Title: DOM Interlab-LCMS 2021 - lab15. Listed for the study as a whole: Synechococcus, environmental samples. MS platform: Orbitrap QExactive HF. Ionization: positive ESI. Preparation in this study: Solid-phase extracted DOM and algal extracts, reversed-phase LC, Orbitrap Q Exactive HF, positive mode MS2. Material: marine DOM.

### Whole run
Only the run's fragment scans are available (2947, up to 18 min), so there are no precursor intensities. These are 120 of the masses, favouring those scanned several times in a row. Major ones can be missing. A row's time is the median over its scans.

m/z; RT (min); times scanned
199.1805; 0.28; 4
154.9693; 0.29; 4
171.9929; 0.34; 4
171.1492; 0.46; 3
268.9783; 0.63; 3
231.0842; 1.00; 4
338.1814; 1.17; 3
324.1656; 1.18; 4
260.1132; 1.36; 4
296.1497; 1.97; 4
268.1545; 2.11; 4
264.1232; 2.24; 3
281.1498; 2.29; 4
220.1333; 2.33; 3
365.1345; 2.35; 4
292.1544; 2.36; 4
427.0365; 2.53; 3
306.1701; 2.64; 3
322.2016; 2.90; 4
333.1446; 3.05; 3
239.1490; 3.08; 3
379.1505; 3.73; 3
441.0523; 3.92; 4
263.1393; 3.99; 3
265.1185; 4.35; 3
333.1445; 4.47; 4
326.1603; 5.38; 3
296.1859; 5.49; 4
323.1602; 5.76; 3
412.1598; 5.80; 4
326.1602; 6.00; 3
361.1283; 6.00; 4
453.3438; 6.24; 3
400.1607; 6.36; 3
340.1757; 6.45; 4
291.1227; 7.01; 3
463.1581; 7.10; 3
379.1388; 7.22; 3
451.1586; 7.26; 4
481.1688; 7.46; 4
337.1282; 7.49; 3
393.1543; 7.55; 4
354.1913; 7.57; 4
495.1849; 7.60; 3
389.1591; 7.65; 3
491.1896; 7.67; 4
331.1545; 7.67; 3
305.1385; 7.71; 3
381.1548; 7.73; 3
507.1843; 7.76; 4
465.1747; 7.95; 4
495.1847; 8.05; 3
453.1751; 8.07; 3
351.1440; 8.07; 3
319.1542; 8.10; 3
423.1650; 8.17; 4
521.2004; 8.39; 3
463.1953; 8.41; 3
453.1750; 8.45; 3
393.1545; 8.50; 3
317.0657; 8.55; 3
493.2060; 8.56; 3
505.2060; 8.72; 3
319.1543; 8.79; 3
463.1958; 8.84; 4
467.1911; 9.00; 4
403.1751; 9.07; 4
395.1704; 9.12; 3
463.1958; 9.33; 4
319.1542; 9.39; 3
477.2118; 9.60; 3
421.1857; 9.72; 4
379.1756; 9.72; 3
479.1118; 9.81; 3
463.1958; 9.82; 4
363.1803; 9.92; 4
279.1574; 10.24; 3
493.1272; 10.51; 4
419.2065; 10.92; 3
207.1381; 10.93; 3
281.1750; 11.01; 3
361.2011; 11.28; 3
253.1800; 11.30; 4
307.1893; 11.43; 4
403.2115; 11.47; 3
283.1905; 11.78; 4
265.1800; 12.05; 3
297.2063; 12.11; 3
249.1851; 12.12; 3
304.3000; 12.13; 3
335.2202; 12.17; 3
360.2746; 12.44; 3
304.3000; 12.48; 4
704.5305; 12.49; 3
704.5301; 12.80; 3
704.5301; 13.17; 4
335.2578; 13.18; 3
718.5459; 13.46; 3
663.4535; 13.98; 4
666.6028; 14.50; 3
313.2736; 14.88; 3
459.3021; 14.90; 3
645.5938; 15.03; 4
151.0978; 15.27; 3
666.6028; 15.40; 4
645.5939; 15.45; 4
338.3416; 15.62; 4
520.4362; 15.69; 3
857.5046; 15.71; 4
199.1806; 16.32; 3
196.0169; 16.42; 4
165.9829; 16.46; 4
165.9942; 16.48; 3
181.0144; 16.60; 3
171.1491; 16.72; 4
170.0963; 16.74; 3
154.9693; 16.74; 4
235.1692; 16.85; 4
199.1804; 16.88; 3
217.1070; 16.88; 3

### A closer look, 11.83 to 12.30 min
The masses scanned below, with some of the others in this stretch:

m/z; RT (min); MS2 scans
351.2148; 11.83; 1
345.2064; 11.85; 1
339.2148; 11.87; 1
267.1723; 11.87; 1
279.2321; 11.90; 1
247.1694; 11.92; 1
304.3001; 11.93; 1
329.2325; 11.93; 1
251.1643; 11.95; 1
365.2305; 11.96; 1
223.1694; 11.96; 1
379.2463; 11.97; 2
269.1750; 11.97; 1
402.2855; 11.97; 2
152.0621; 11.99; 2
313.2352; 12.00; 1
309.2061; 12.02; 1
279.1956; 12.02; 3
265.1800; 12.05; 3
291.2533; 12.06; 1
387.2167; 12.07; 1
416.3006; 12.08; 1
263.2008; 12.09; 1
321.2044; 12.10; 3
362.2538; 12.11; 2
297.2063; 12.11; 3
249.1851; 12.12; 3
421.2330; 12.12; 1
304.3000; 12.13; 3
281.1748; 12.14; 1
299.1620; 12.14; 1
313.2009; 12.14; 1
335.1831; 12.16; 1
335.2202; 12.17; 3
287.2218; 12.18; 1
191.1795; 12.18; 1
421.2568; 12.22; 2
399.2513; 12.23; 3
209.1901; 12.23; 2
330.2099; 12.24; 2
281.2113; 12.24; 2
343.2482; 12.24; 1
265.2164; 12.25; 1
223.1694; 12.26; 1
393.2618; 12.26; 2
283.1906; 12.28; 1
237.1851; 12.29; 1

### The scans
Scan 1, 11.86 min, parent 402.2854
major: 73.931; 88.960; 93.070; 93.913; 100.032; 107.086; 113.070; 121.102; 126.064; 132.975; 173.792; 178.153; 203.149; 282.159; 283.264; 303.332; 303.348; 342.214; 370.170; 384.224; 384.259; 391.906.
Best ion formula, uncertain: C21H40NO6+.

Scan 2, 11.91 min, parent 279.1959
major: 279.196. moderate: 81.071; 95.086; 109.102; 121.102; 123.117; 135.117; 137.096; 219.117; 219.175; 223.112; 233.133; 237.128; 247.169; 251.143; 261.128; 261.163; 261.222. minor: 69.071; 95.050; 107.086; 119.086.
Best ion formula, uncertain: C17H27O3+. Confidence 0.88.
Fragment ions:
69.071 C5H9+
81.071 C6H9+
95.050 C6H7O+
95.086 C7H11+
107.086 C8H11+
109.102 C8H13+
119.086 C9H11+
121.102 C9H13+
123.117 C9H15+
135.117 C10H15+
137.096 C9H13O+
219.175 C15H23O+
279.196 C17H27O3+ precursor

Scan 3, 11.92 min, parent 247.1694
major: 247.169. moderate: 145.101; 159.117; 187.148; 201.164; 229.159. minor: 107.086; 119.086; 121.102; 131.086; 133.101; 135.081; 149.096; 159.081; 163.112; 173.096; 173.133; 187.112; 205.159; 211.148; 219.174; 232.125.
The ion is C16H23O2+. Confidence 0.99.
Fragment ions:
107.086 C8H11+
119.086 C9H11+
121.102 C9H13+
131.086 C10H11+
133.101 C10H13+
135.081 C9H11O+
145.101 C11H13+
149.096 C10H13O+
159.081 C11H11O+
159.117 C12H15+
163.112 C11H15O+
173.096 C12H13O+
173.133 C13H17+
187.112 C13H15O+
187.148 C14H19+
201.164 C15H21+
205.159 C14H21O+
211.148 C16H19+
219.174 C15H23O+
229.159 C16H21O+
247.169 C16H23O2+ precursor

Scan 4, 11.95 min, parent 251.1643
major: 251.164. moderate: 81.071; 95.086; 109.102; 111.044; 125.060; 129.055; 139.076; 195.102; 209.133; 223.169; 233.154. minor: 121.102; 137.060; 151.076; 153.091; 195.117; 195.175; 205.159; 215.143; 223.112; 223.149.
The ion is C15H23O3+. Confidence 1.00.
Fragment ions:
81.071 C6H9+
95.086 C7H11+
109.102 C8H13+
111.044 C6H7O2+
121.102 C9H13+
125.060 C7H9O2+
129.055 C6H9O3+
137.060 C8H9O2+
139.076 C8H11O2+
151.076 C9H11O2+
153.091 C9H13O2+
195.102 C11H15O3+
195.175 C13H23O+
205.159 C14H21O+
215.143 C15H19O+
223.169 C14H23O2+
233.154 C15H21O2+
251.164 C15H23O3+ precursor

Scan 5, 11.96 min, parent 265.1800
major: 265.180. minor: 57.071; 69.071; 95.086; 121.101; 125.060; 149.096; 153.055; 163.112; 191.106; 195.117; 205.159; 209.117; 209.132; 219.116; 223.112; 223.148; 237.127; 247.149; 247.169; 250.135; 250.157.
The ion is C16H25O3+. Confidence 0.97.
Fragment ions:
57.071 C4H9+
69.071 C5H9+
95.086 C7H11+
121.101 C9H13+
125.060 C7H9O2+
149.096 C10H13O+
153.055 C8H9O3+
163.112 C11H15O+
191.106 C12H15O2+
195.117 C15H15+
205.159 C14H21O+
209.117 C12H17O3+
247.169 C16H23O2+
250.157 C15H22O3+•
265.180 C16H25O3+ precursor

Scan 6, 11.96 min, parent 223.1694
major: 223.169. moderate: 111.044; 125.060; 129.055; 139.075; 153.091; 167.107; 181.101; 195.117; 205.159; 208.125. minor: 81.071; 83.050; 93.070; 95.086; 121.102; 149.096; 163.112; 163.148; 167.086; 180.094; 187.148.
The ion is C14H23O2+. Confidence 1.00.
Fragment ions:
81.071 C6H9+
83.050 C5H7O+
93.070 C7H9+
95.086 C7H11+
111.044 C6H7O2+
121.102 C9H13+
125.060 C7H9O2+
139.075 C8H11O2+
149.096 C10H13O+
153.091 C9H13O2+
163.112 C11H15O+
163.148 C12H19+
167.107 C10H15O2+
187.148 C14H19+
205.159 C14H21O+
223.169 C14H23O2+ precursor

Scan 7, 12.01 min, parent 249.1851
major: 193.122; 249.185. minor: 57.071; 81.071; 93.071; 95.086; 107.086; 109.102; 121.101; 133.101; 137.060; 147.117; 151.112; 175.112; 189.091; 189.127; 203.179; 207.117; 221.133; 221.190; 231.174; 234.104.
The ion is C16H25O2+. Confidence 0.99.
Fragment ions:
57.071 C4H9+
81.071 C6H9+
93.071 C7H9+
95.086 C7H11+
107.086 C8H11+
109.102 C8H13+
121.101 C9H13+
133.101 C10H13+
137.060 C8H9O2+
147.117 C11H15+
151.112 C10H15O+
175.112 C12H15O+
189.127 C13H17O+
193.122 C12H17O2+
203.179 C15H23+
221.190 C15H25O+
231.174 C16H23O+
249.185 C16H25O2+ precursor

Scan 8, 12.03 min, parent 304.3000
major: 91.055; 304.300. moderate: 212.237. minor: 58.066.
[M]+ of C21H38N: Benzododecinium, CCCCCCCCCCCC[N+](C)(C)Cc1ccccc1, or an isomer much like it. Confidence 0.97. Class: Benzene and substituted derivatives.
Fragment ions:
58.066 C3H8N+
91.055 C7H7+
212.237 C14H30N+
304.300 C21H38N+ precursor

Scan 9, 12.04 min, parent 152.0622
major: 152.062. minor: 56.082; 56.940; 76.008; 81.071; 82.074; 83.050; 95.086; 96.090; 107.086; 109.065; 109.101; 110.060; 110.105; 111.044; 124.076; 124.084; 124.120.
Not annotated.

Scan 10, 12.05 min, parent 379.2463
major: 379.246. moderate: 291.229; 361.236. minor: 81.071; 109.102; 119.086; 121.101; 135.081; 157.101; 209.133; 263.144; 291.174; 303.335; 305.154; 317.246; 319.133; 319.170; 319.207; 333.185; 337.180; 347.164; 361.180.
Best ion formula, uncertain: C20H36NaO5+. This scan alone may not settle the call.

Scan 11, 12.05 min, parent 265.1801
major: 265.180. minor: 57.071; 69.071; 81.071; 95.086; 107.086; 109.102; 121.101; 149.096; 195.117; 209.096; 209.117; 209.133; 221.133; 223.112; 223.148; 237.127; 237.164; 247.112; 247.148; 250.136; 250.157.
Best ion formula, uncertain: C16H25O3+. Confidence 0.84.
Fragment ions:
57.071 C4H9+
69.071 C5H9+
81.071 C6H9+
95.086 C7H11+
107.086 C8H11+
109.102 C8H13+
121.101 C9H13+
149.096 C10H13O+
195.117 C15H15+
209.117 C12H17O3+
250.157 C15H22O3+•
265.180 C16H25O3+ precursor

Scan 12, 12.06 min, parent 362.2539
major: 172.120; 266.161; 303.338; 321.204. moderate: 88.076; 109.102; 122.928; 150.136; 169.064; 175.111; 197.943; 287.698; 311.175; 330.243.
Fragments with one fitting formula: 172.120 C6H14N5O+, 109.102 C8H13+, 88.076 C4H10NO+.

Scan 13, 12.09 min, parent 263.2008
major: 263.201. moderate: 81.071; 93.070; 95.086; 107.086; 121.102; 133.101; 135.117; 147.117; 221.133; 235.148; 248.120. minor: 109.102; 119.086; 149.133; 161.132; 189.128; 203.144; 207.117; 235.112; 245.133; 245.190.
The ion is C17H27O2+. Confidence 1.00.
Fragment ions:
81.071 C6H9+
93.070 C7H9+
95.086 C7H11+
107.086 C8H11+
109.102 C8H13+
119.086 C9H11+
121.102 C9H13+
133.101 C10H13+
135.117 C10H15+
147.117 C11H15+
149.133 C11H17+
161.132 C12H17+
189.128 C13H17O+
203.144 C14H19O+
245.190 C17H25O+
263.201 C17H27O2+ precursor

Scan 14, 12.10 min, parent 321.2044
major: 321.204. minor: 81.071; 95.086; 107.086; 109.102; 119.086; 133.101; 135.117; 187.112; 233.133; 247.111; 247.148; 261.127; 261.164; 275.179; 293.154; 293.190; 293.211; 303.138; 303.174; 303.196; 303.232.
Precursor loses H2O to 303.196, CO to 293.211. Fragments with one fitting formula: 135.117 C10H15+, 133.101 C10H13+, 119.086 C9H11+, 109.102 C8H13+, 107.086 C8H11+, 95.086 C7H11+, 81.071 C6H9+.

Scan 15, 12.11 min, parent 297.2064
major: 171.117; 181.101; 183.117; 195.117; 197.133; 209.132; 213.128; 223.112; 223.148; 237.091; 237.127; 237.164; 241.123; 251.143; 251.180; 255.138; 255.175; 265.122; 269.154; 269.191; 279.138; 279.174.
Best ion formula, uncertain: C17H29O4+. This ion alone may not settle the call.

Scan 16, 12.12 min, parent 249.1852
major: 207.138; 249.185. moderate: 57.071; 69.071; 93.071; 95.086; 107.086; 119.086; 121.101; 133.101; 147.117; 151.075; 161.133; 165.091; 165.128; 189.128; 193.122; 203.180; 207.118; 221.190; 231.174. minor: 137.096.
The ion is C16H25O2+. Confidence 1.00.
Fragment ions:
57.071 C4H9+
69.071 C5H9+
93.071 C7H9+
95.086 C7H11+
107.086 C8H11+
119.086 C9H11+
121.101 C9H13+
133.101 C10H13+
137.096 C9H13O+
147.117 C11H15+
151.075 C9H11O2+
161.133 C12H17+
165.091 C10H13O2+
165.128 C11H17O+
189.128 C13H17O+
193.122 C12H17O2+
203.180 C15H23+
207.138 C13H19O2+
221.190 C15H25O+
231.174 C16H23O+
249.185 C16H25O2+ precursor

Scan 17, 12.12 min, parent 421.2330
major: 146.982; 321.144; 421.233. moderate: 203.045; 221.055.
C18H39NaO7P+; most likely C18H39O7P as [M+Na]+. No structure assigned. Confidence 1.00.
Possible structures for C18H39O7P [M+Na]+ (probability):
Tri(butoxyethyl)phosphate, CCCCOCCOP(=O)(OCCOCCCC)OCCOCCCC 0.17
none of these 0.83
Fragment ions:
146.982 C2H5NaO4P+
203.045 C6H13NaO4P+
221.055 C6H15NaO5P+
321.144 C12H27NaO6P+
421.233 C18H39NaO7P+ precursor

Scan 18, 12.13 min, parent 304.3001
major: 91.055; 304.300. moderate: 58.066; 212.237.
[M]+ of C21H38N: Benzododecinium, CCCCCCCCCCCC[N+](C)(C)Cc1ccccc1, or an isomer much like it. Confidence 0.97. Class: Benzene and substituted derivatives.
Fragment ions:
58.066 C3H8N+
91.055 C7H7+
212.237 C14H30N+
304.300 C21H38N+ precursor

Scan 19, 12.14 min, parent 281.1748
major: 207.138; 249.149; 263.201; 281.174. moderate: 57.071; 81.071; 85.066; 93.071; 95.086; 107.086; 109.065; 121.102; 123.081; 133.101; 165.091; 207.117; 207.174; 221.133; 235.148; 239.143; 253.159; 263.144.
The ion is C16H25O4+. Confidence 1.00.
Fragment ions:
57.071 C4H9+
81.071 C6H9+
85.066 C5H9O+
93.071 C7H9+
95.086 C7H11+
107.086 C8H11+
109.065 C7H9O+
121.102 C9H13+
123.081 C8H11O+
133.101 C10H13+
165.091 C10H13O2+
207.138 C13H19O2+
207.174 C14H23O+
249.149 C15H21O3+
281.174 C16H25O4+ precursor

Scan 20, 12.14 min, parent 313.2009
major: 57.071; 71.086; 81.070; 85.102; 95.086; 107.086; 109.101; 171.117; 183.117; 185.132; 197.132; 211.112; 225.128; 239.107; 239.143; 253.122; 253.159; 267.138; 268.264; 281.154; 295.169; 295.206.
Best ion formula, uncertain: C17H29O5+.

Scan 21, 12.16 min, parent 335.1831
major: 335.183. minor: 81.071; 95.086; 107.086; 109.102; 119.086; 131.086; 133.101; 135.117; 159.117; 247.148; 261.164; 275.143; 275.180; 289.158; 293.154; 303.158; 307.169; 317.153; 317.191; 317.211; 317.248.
Best ion formula, uncertain: C17H28NaO5+. This ion alone may not settle the call. Confidence 0.78.
Fragment ions:
81.071 C6H9+
95.086 C7H11+
107.086 C8H11+
109.102 C8H13+
119.086 C9H11+
131.086 C10H11+
133.101 C10H13+
135.117 C10H15+
159.117 C12H15+
303.158 C16H24NaO4+
335.183 C17H28NaO5+ precursor

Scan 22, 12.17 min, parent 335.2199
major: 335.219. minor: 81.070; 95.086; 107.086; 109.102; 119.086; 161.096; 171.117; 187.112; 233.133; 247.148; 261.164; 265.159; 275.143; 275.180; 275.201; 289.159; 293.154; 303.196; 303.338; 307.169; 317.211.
Best ion formula, uncertain: C18H32NaO4+. This ion alone may not settle the call.

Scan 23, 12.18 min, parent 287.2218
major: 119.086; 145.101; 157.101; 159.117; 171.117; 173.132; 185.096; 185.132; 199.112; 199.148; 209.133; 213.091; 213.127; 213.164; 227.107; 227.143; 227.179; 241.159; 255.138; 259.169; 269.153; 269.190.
C16H31O4+; most likely C16H30O4 as [M+H]+. No structure assigned.

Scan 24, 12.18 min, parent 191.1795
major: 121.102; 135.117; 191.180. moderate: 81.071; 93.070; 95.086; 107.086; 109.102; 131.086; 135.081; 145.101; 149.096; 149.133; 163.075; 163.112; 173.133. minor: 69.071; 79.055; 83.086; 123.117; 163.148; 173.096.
The ion is C14H23+. Confidence 1.00.
Fragment ions:
69.071 C5H9+
79.055 C6H7+
81.071 C6H9+
83.086 C6H11+
93.070 C7H9+
95.086 C7H11+
107.086 C8H11+
109.102 C8H13+
121.102 C9H13+
123.117 C9H15+
135.117 C10H15+
149.133 C11H17+
163.148 C12H19+
191.180 C14H23+ precursor

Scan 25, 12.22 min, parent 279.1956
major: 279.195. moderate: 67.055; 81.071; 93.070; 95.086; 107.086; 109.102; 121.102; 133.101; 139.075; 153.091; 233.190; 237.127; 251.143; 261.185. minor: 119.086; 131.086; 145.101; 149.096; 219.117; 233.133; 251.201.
The ion is C17H27O3+. Confidence 0.98.
Fragment ions:
67.055 C5H7+
81.071 C6H9+
93.070 C7H9+
95.086 C7H11+
107.086 C8H11+
109.102 C8H13+
119.086 C9H11+
121.102 C9H13+
131.086 C10H11+
133.101 C10H13+
139.075 C8H11O2+
145.101 C11H13+
149.096 C10H13O+
153.091 C9H13O2+
233.190 C16H25O+
251.201 C16H27O2+
261.185 C17H25O2+
279.195 C17H27O3+ precursor

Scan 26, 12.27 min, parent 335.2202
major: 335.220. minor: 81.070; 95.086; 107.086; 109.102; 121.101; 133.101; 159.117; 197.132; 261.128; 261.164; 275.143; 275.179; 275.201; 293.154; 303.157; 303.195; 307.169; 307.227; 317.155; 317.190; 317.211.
Best ion formula, uncertain: C18H32NaO4+.

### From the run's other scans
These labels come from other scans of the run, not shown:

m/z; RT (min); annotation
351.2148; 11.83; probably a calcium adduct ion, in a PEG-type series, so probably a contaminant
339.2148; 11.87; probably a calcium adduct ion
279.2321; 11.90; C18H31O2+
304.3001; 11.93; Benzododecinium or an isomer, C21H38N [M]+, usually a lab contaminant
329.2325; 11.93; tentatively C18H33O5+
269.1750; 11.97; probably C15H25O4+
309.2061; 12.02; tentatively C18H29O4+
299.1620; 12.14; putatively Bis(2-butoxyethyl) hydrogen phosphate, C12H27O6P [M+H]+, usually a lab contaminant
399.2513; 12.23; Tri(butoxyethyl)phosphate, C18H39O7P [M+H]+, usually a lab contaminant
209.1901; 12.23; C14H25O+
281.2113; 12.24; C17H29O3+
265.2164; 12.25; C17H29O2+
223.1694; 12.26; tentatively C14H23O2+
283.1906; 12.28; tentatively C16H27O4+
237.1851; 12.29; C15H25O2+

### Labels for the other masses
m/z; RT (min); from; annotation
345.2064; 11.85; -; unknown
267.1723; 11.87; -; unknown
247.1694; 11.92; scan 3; C16H23O2+
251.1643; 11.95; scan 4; C15H23O3+
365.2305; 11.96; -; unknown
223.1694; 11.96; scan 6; C14H23O2+
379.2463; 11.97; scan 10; tentatively C20H36NaO5+
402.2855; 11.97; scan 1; tentatively C21H40NO6+
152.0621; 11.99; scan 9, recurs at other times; unknown (perhaps background, or a peak's tail)
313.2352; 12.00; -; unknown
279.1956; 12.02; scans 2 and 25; tentatively C17H27O3+
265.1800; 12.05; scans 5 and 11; C16H25O3+
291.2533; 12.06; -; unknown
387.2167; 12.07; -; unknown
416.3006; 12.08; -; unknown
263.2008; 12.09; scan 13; C17H27O2+
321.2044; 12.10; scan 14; unknown
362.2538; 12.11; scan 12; unknown
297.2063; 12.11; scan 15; tentatively C17H29O4+
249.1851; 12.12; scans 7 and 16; C16H25O2+
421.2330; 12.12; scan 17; probably C18H39O7P [M+Na]+
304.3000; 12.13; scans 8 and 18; Benzododecinium or an isomer, C21H38N [M]+, usually a lab contaminant
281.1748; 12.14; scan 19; C16H25O4+
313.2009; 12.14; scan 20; tentatively C17H29O5+
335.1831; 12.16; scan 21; tentatively C17H28NaO5+
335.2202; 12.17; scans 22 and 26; tentatively C18H32NaO4+
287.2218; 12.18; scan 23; probably C16H30O4 [M+H]+
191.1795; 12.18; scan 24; C14H23+
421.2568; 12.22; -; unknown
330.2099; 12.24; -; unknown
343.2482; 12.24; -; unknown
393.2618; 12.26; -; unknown